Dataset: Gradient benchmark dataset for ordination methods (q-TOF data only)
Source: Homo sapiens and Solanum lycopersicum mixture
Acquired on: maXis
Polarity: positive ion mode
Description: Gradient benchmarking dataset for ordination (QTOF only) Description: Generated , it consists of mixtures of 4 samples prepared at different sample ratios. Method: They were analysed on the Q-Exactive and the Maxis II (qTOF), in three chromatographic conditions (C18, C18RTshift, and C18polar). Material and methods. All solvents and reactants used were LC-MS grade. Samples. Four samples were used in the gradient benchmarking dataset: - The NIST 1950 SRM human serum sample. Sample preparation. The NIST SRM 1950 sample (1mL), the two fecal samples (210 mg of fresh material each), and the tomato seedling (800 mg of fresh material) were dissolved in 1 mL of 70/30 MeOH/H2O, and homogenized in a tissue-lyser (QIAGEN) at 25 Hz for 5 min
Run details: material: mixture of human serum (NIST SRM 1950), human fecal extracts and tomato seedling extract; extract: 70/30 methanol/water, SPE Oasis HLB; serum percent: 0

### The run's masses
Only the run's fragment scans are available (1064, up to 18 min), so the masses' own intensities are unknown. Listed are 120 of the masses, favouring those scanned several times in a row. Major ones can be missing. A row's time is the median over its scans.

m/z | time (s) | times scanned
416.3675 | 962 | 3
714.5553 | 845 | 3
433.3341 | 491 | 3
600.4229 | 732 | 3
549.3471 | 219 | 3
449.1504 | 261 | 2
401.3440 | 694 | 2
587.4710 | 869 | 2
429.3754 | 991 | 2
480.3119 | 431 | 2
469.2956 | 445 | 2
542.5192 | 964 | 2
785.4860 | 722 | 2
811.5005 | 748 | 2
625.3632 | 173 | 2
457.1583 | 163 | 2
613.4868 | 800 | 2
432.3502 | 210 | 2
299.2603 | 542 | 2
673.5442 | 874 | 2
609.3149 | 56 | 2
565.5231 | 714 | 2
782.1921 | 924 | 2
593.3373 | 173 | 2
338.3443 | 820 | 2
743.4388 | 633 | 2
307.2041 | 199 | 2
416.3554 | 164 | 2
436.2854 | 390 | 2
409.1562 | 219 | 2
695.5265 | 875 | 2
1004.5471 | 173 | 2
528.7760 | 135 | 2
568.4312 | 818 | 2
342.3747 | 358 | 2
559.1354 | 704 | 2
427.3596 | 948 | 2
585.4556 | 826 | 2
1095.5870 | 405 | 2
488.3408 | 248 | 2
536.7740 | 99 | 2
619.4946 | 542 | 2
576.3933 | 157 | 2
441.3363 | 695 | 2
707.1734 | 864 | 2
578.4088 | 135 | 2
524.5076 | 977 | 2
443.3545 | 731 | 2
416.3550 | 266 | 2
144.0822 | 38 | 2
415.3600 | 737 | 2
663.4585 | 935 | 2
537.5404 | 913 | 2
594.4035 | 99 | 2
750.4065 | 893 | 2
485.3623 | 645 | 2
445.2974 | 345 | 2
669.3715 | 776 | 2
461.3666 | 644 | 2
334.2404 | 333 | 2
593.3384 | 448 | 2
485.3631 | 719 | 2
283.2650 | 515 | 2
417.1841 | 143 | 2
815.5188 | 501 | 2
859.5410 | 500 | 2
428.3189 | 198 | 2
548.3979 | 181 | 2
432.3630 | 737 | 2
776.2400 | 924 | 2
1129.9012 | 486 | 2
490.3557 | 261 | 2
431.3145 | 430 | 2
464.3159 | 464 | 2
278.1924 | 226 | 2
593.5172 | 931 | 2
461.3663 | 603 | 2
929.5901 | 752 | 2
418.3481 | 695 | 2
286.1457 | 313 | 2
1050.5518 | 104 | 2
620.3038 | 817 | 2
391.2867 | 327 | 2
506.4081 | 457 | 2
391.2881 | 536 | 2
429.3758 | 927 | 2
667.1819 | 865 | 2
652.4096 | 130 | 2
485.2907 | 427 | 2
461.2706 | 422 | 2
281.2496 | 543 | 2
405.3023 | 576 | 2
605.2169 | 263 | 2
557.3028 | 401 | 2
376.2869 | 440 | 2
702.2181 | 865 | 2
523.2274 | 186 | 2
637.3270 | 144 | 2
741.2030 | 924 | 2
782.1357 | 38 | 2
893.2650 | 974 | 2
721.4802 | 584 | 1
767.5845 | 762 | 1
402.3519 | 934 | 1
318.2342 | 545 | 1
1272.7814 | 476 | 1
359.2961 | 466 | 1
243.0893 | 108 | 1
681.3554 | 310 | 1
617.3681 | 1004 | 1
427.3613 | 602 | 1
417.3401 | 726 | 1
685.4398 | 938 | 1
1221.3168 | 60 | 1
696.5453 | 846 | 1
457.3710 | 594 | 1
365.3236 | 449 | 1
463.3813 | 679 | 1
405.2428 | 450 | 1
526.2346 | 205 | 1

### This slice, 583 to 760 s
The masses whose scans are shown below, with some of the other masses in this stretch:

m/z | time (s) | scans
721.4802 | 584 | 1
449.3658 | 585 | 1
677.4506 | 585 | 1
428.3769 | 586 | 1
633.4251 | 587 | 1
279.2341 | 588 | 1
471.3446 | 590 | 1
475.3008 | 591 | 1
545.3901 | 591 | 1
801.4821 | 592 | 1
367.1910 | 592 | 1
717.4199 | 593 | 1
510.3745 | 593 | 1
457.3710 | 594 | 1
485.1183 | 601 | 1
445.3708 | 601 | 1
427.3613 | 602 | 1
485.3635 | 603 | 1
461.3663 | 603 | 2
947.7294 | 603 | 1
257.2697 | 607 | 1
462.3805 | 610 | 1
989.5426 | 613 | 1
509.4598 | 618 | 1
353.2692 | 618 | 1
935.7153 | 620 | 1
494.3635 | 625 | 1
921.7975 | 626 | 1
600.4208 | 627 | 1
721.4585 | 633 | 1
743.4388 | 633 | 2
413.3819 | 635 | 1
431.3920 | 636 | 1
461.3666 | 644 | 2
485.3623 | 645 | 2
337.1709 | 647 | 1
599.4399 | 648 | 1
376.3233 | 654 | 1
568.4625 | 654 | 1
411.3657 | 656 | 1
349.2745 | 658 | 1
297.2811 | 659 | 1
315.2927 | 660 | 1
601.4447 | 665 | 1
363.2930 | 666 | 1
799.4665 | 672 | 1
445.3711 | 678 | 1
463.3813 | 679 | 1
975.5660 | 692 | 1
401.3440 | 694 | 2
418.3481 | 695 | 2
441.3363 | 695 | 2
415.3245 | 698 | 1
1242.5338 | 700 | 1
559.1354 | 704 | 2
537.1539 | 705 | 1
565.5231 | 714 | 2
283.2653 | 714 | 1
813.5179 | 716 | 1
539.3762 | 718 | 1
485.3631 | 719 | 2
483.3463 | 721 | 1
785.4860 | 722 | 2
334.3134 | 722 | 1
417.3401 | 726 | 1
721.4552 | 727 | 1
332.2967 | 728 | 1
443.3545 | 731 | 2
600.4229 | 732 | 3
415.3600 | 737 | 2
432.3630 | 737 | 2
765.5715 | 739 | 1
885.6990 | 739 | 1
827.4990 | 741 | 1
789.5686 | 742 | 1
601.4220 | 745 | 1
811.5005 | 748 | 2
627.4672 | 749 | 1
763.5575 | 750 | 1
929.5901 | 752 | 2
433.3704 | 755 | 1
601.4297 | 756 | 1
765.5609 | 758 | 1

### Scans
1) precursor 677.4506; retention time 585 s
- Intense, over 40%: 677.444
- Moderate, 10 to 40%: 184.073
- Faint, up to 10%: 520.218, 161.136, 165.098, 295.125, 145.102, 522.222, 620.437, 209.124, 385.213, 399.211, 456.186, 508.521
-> No confident formula. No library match.

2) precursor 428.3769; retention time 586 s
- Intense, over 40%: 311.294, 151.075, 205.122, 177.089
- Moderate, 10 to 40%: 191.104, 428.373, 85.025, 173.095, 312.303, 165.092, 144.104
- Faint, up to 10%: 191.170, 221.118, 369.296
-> Best ion formula, uncertain: C25H50NO4+.
Annotated peaks:
- m/z 428.373 C25H50NO4+ (precursor)
- m/z 311.294 C20H39O2+ loss of C5H11NO2
- m/z 205.122 C13H17O2+
- m/z 165.092 C10H13O2+
- m/z 151.075 C9H11O2+

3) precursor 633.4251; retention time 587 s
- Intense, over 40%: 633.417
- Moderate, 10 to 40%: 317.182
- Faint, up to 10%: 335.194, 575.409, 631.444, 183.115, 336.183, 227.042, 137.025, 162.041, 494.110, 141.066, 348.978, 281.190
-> Low-mass fragments fit 162.041 C6H4N5O+, 141.066 C6H9N2O2+. No confident formula. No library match.

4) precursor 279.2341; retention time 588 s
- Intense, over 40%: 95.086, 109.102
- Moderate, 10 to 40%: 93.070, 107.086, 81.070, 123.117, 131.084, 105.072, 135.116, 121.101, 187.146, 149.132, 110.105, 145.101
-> Likely the lipid FA 18:3 (C18H30O2, [M+H]+).
Annotated peaks:
- m/z 149.132 C11H17+ loss of C7H14O2
- m/z 145.101 C11H13+
- m/z 135.116 C10H15+ loss of C8H16O2
- m/z 123.117 C9H15+ loss of C9H16O2
- m/z 121.101 C9H13+ loss of C9H18O2
- m/z 109.102 C8H13+ loss of C10H18O2
- m/z 107.086 C8H11+ loss of C10H20O2
- m/z 95.086 C7H11+ loss of C11H20O2
- m/z 93.070 C7H9+ loss of C11H22O2
- m/z 81.070 C6H9+ loss of C12H22O2

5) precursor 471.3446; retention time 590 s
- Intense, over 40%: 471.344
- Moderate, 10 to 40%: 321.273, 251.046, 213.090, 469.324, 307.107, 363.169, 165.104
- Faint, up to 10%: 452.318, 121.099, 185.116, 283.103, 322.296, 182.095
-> No confident formula. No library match.

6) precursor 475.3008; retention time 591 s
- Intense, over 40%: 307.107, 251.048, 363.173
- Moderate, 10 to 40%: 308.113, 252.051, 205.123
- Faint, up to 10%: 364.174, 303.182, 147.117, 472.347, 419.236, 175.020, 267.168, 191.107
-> Composition C28H44O4P+; not identified further. This scan alone may not settle the call.

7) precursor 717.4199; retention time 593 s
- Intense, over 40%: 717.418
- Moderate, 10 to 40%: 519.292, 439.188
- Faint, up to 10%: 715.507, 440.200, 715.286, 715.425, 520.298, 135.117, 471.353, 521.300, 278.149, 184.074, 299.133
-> Low-mass fragments fit 135.117 C10H15+. No confident formula. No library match.

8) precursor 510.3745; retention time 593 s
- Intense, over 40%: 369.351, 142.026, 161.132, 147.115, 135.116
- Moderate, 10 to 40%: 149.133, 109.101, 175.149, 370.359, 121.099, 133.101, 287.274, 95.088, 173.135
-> Tentatively CC(C)CCCC(C)C1CCC2C3CC=C4CC(OP(=O)(O)OCCN)CCC4(C)C3CCC12C (C29H52NO4P, [M+H]+).
Possible structures for C29H52NO4P [M+H]+ (probability):
- CC(C)CCCC(C)C1CCC2C3CC=C4CC(OP(=O)(O)OCCN)CCC4(C)C3CCC12C, p=0.56
- CC(C)CCCC(C)C1CCC2C3CC=C4CC(NCCOP(=O)(O)O)CCC4(C)C3CCC12C (in silico), p=0.04
- none of these, p=0.40
Annotated peaks:
- m/z 370.359 C27H46+•
- m/z 369.351 C27H45+ loss of C2H8NO4P
- m/z 287.274 C21H35+
- m/z 175.149 C13H19+
- m/z 161.132 C12H17+
- m/z 149.133 C11H17+
- m/z 142.026 C2H9NO4P+
- m/z 133.101 C10H13+
- m/z 109.101 C8H13+

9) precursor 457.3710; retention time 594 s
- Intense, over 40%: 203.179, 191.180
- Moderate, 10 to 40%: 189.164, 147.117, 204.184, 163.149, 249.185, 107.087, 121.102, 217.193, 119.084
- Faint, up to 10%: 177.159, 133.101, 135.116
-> Tentatively Oleanolic acid, CC1(C)CCC2(C(=O)O)CCC3(C)C(=CCC4C5(C)CCC(O)C(C)(C)C5CCC43C)C2C1 or a related isomer (C30H48O3, [M+H]+).
Possible structures for C30H48O3 [M+H]+ (probability):
- Oleanolic acid, CC1(C)CCC2(C(=O)O)CCC3(C)C(=CCC4C5(C)CCC(O)C(C)(C)C5CCC43C)C2C1, p=0.11
- Ursolic acid, CC1CCC2(C(=O)O)CCC3(C)C(=CCC4C5(C)CCC(O)C(C)(C)C5CCC43C)C2C1C, p=0.11
- Katonic acid, CC1(C(=O)O)CCC2(C)CCC3(C)C(=CCC4C5(C)CCC(O)C(C)(C)C5CCC43C)C2C1, p=0.07
- Ursolic acid (Malol), CC1CC(C(=O)O)C2CCC3(C)C(=CCC4C5(C)CCC(O)C(C)(C)C5CCC43C)C2C1C, p=0.05
- Oleanolic Acid (Caryophyllin), CC1(C)CC(C(=O)O)C2CCC3(C)C(=CCC4C5(C)CCC(O)C(C)(C)C5CCC43C)C2C1, p=0.05
- none of these, p=0.61
Annotated peaks:
- m/z 249.185 C16H25O2+
- m/z 203.179 C15H23+
- m/z 191.180 C14H23+
- m/z 189.164 C14H21+
- m/z 163.149 C12H19+
- m/z 147.117 C11H15+
- m/z 133.101 C10H13+
- m/z 121.102 C9H13+

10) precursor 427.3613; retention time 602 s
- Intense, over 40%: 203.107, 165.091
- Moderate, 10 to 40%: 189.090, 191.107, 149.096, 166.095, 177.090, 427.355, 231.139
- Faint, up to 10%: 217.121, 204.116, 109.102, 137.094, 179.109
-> Best ion formula, uncertain: C29H47O2+. This ion alone may not settle the call.
Annotated peaks:
- m/z 427.355 C29H47O2+ (precursor)
- m/z 231.139 C15H19O2+ loss of C14H28
- m/z 203.107 C13H15O2+
- m/z 191.107 C12H15O2+
- m/z 165.091 C10H13O2+
- m/z 149.096 C10H13O+

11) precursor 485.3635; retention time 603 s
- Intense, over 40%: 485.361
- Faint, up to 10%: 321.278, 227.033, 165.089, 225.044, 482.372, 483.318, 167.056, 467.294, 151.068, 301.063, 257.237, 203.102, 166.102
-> Best ion formula, uncertain: C29H50NaO4+. This ion alone may not settle the call.

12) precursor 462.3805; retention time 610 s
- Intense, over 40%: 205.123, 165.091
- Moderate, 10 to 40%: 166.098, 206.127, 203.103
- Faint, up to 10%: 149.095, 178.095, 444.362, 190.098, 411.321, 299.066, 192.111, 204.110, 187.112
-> Low-mass fragments fit 166.098 C8H12N3O+. Candidate ion formulas, none certain: C25H52NO6+, score 0.09. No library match.

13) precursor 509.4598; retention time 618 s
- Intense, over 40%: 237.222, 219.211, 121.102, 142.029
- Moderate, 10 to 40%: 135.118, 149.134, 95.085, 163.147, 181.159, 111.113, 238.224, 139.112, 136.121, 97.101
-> Composition C32H61O4+; not identified further. This scan alone may not settle the call.

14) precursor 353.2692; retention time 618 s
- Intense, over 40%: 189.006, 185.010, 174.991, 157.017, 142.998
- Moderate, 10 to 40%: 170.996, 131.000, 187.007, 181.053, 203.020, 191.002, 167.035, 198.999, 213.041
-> Low-mass fragments fit 142.998 C5H3O5+. No confident formula. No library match.

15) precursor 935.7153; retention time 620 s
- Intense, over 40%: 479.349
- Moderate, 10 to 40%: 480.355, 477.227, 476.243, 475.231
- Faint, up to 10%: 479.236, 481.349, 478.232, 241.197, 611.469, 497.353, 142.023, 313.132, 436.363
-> Best ion formula, uncertain: C60H96NaO6+.
Annotated peaks:
- m/z 479.349 C30H48NaO3+

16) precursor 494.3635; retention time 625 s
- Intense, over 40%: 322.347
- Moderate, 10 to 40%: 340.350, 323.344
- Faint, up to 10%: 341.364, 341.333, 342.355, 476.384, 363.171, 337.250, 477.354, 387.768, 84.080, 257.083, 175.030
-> Likely the lipid LPE O-20:1 (C25H52NO6P, [M+H]+).
Annotated peaks:
- m/z 337.250 C17H38O4P+ loss of C8H15NO2
- m/z 322.347 C22H44N+ loss of C3H9O6P
- m/z 84.080 C5H10N+

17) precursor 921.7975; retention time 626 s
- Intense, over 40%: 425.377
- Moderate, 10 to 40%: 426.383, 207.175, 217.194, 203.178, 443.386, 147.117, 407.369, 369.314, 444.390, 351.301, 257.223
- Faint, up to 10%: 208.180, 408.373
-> Composition C60H105O6+; not identified further. This scan alone may not settle the call.
Possible structures for C30H52O3 [2M+H]+ (probability):
- Protopanaxadiol, CC(C)=CCCC(C)(O)C1CCC2(C)C1C(O)CC1C3(C)CCC(O)C(C)(C)C3CCC12C, p=0.25
- Neopanaxadiol, CC(=CCCC(C)(C)O)C1CCC2(C)C1C(O)CC1C3(C)CCC(O)C(C)(C)C3CCC12C, p=0.14
- Panaxadiol, CC1(C)CCCC(C)(C2CCC3(C)C2C(O)CC2C4(C)CCC(O)C(C)(C)C4CCC23C)O1, p=0.07
- none of these, p=0.54
Annotated peaks:
- m/z 425.377 C30H49O+
- m/z 407.369 C30H47+
- m/z 207.175 C14H23O+
- m/z 147.117 C11H15+

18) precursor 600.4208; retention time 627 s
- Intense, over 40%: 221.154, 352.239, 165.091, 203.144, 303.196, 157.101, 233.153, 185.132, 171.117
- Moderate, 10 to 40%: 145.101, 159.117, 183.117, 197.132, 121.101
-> Low-mass fragments fit 171.117 C13H15+, 165.091 C10H13O2+, 159.117 C12H15+, 157.101 C12H13+, 145.101 C11H13+, 121.101 C9H13+. No confident formula. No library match.

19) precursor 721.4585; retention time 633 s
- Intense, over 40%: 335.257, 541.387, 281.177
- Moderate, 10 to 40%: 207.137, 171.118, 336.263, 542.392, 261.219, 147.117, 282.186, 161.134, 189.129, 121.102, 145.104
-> Low-mass fragments fit 171.118 C13H15+, 147.117 C11H15+, 121.102 C9H13+. No confident formula. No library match.

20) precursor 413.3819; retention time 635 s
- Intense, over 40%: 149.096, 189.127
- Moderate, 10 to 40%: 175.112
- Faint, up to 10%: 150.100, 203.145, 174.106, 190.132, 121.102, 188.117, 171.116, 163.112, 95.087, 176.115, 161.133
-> Tentatively alpha-Tocopherol, Cc1c(C)c2c(c(C)c1O)CCC(C)(CCCC(C)CCCC(C)CCCC(C)C)O2 or a related isomer (C29H50O2, [M+H-H2O]+).
Annotated peaks:
- m/z 189.127 C13H17O+
- m/z 175.112 C12H15O+
- m/z 149.096 C10H13O+

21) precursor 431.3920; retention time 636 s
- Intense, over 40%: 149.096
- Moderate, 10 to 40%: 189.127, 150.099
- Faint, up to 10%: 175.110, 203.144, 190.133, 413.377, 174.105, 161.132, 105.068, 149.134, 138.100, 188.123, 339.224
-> Elutes with scan 20, and the two masses fit one molecule, C29H50O2, as [M+H-H2O]+ there and [M+H]+ here. Tentatively alpha-Tocopherol, Cc1c(C)c2c(c(C)c1O)CCC(C)(CCCC(C)CCCC(C)CCCC(C)C)O2 or a related isomer (C29H50O2, [M+H]+). Class: Prenol lipids.
Possible structures for C29H50O2 [M+H]+ (probability):
- alpha-Tocopherol, Cc1c(C)c2c(c(C)c1O)CCC(C)(CCCC(C)CCCC(C)CCCC(C)C)O2, p=0.06
- Cc1cc(C)c2c(c1C)OC(C)(CCCC(C)CCCC(C)CCCC(C)C)C(O)C2, p=0.06
- Cc1cc(C)c2c(c1C)OC(C)(CCCC(C)CCCC(C)CCCC(C)CO)CC2 (in silico), p=0.06
- Cc1c(C)c2c(c(C)c1O)CC(C)(CCCC(C)CCCC(C)CCCC(C)C)OC2, p=0.04
- none of these, p=0.78
Annotated peaks:
- m/z 203.144 C14H19O+
- m/z 189.127 C13H17O+
- m/z 149.096 C10H13O+

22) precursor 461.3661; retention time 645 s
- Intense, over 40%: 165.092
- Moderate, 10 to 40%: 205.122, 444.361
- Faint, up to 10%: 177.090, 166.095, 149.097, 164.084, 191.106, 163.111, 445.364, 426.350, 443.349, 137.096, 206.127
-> C29H49O4+; most likely C29H48O4 as [M+H]+. No structure assigned.
Annotated peaks:
- m/z 444.361 C29H48O3+•
- m/z 205.122 C13H17O2+
- m/z 191.106 C12H15O2+
- m/z 165.092 C10H13O2+
- m/z 149.097 C10H13O+

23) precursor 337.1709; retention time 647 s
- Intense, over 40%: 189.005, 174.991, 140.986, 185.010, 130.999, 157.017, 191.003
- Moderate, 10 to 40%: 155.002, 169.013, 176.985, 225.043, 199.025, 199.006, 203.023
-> Reads as metal adduct ion.

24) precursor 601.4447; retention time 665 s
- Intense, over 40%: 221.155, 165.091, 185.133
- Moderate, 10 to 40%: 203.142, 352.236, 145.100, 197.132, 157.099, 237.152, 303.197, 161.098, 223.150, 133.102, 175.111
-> Low-mass fragments fit 133.102 C10H13+. No confident formula. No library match.

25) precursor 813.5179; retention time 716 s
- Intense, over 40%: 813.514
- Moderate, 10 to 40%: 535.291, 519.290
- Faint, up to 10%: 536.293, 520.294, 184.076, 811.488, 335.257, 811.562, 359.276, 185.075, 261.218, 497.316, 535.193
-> No confident formula. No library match.

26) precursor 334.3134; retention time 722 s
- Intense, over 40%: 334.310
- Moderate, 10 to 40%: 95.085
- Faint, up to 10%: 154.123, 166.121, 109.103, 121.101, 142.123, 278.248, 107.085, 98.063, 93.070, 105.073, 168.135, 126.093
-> Composition C22H40NO+; not identified further. This scan alone may not settle the call.

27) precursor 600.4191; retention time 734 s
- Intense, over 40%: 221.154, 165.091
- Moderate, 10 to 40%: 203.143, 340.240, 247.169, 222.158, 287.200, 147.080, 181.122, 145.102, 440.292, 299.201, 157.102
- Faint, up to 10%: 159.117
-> Low-mass fragments fit 159.117 C12H15+, 157.102 C12H13+. No confident formula. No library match.

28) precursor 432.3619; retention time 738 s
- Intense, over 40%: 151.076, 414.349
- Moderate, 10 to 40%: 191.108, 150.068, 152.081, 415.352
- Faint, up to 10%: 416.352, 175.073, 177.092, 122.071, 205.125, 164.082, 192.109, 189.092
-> Neutral losses: H2O to 414.349. Candidate ion formulas, none certain: C26H46N3O2+, score 0.88. The first would be C26H45N3O2 as [M+H]+. Under C26H46N3O2+: peaks explained: 414.349 C26H44N3O+, 191.108 C12H15O2+, 151.076 C9H11O2+. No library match.

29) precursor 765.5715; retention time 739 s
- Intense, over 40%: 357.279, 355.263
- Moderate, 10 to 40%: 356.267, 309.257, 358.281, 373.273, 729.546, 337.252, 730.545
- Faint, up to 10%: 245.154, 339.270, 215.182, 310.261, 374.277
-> Best ion formula, uncertain: C48H77O7+.
Possible structures for C48H76O7 [M+H]+ (probability):
- CC(CCC(=O)OC1CCC2(C)C(CCC3C2CC(O)C2(C)C(C(C)CCC(=O)O)CCC32)C1)C1CCC2C3CCC4CC(O)CCC4(C)C3CC(=O)C12C, p=0.15
- none of these, p=0.85
Annotated peaks:
- m/z 729.546 C48H73O5+ loss of 2 H2O
- m/z 373.273 C24H37O3+
- m/z 357.279 C24H37O2+
- m/z 355.263 C24H35O2+
- m/z 339.270 C24H35O+
- m/z 337.252 C24H33O+
- m/z 309.257 C23H33+
- m/z 245.154 C16H21O2+

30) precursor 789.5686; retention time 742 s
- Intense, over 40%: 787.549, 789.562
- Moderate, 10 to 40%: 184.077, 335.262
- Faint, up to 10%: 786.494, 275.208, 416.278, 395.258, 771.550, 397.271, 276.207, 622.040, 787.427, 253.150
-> Best ion formula, uncertain: C48H78NaO7+. This ion alone may not settle the call.

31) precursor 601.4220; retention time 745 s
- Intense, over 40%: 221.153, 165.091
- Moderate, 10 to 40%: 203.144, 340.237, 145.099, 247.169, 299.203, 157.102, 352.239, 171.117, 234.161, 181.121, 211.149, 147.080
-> Low-mass fragments fit 171.117 C13H15+, 157.102 C12H13+. No confident formula. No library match.

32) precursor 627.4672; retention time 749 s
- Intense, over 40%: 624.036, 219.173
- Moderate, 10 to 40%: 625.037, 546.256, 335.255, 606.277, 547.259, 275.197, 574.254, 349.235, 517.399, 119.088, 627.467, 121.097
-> Low-mass fragments fit 121.097 C4H13N2O2+. No confident formula. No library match.

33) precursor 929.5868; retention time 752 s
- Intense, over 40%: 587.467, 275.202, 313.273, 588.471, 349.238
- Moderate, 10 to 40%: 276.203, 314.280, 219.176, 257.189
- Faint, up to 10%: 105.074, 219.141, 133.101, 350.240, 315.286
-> Low-mass fragments fit 133.101 C10H13+. No confident formula. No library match.

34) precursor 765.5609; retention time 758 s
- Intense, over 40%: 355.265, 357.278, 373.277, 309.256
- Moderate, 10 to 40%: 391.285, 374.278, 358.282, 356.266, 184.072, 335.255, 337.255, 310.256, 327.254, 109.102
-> Low-mass fragments fit 109.102 C8H13+. No confident formula. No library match.

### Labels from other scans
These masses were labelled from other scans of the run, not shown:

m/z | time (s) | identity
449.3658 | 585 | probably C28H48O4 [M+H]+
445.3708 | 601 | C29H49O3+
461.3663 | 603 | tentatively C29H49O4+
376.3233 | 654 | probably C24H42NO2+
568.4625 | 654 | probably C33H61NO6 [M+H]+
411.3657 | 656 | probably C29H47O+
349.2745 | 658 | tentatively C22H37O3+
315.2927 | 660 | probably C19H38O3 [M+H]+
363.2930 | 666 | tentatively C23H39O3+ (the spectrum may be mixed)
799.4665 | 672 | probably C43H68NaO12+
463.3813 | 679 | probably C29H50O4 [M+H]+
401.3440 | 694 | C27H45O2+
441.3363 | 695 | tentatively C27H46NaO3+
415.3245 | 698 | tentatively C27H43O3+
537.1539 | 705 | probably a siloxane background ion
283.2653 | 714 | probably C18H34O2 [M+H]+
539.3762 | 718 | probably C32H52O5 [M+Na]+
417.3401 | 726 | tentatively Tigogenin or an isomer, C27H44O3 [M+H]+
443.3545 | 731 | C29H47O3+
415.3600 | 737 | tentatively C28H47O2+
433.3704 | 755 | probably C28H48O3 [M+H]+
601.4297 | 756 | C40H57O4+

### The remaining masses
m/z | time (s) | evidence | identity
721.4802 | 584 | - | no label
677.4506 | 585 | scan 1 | no label
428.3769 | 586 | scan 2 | tentatively C25H50NO4+
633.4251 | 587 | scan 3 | no label
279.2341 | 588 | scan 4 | likely FA 18:3, C18H30O2 [M+H]+
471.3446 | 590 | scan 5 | no label
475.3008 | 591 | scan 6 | probably C28H44O4P+
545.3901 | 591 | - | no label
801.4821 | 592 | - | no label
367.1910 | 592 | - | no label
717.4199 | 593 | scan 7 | no label
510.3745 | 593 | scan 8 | tentatively CC(C)CCCC(C)C1CCC2C3CC=C4CC(OP(=O)(O)OCCN)CCC4(C)C3CCC12C, C29H52NO4P [M+H]+
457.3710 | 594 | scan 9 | tentatively Oleanolic acid or an isomer, C30H48O3 [M+H]+
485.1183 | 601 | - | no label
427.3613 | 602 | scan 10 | tentatively C29H47O2+
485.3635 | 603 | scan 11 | tentatively C29H50NaO4+
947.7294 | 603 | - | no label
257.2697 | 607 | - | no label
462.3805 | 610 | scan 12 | no label
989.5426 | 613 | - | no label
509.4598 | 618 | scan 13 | probably C32H61O4+
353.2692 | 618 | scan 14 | no label
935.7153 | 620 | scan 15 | tentatively C60H96NaO6+
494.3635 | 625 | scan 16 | likely LPE O-20:1, C25H52NO6P [M+H]+
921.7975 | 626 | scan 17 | probably C60H105O6+
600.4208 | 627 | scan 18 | no label
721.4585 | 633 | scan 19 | no label
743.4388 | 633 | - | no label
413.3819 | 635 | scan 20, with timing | probably [M+H-H2O]+ of the molecule that gives 431.3920 (tentatively alpha-Tocopherol or an isomer)
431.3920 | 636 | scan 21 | tentatively alpha-Tocopherol or an isomer, C29H50O2 [M+H]+
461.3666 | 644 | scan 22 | probably C29H48O4 [M+H]+
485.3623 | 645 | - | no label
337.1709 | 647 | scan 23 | probably a metal adduct ion
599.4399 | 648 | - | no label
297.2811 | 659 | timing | probably [M+H-H2O]+ of the molecule that gives 315.2927 (C19H38O3)
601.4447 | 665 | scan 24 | no label
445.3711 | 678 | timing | probably [M+H-H2O]+ of the molecule that gives 463.3813 (C29H50O4)
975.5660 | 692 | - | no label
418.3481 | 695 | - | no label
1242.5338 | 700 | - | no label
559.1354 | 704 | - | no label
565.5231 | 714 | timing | probably [2M+H]+ of the molecule that gives 283.2653 (C18H34O2)
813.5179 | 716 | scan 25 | no label
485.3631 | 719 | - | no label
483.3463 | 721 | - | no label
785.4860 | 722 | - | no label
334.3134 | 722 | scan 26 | probably C22H40NO+
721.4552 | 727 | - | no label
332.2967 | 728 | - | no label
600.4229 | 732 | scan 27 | no label
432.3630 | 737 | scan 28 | no label
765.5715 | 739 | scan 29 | tentatively C48H77O7+
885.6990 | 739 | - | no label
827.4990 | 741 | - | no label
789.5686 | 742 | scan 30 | tentatively C48H78NaO7+
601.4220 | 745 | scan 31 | no label
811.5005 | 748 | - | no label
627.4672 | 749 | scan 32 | no label
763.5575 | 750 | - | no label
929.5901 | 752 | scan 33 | no label
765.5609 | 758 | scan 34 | no label

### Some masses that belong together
- At 636 s, 2 masses probably come from one molecule, tentatively alpha-Tocopherol or an isomer (C29H50O2): 431.3920 [M+H]+ and 413.3819 [M+H-H2O]+.
- At 660 s, 2 masses probably come from one molecule, C19H38O3: 315.2927 [M+H]+ and 297.2811 [M+H-H2O]+.
- At 679 s, 2 masses probably come from one molecule, C29H50O4: 463.3813 [M+H]+ and 445.3711 [M+H-H2O]+.
- At 714 s, 2 masses probably come from one molecule, C18H34O2: 283.2653 [M+H]+ and 565.5231 [2M+H]+.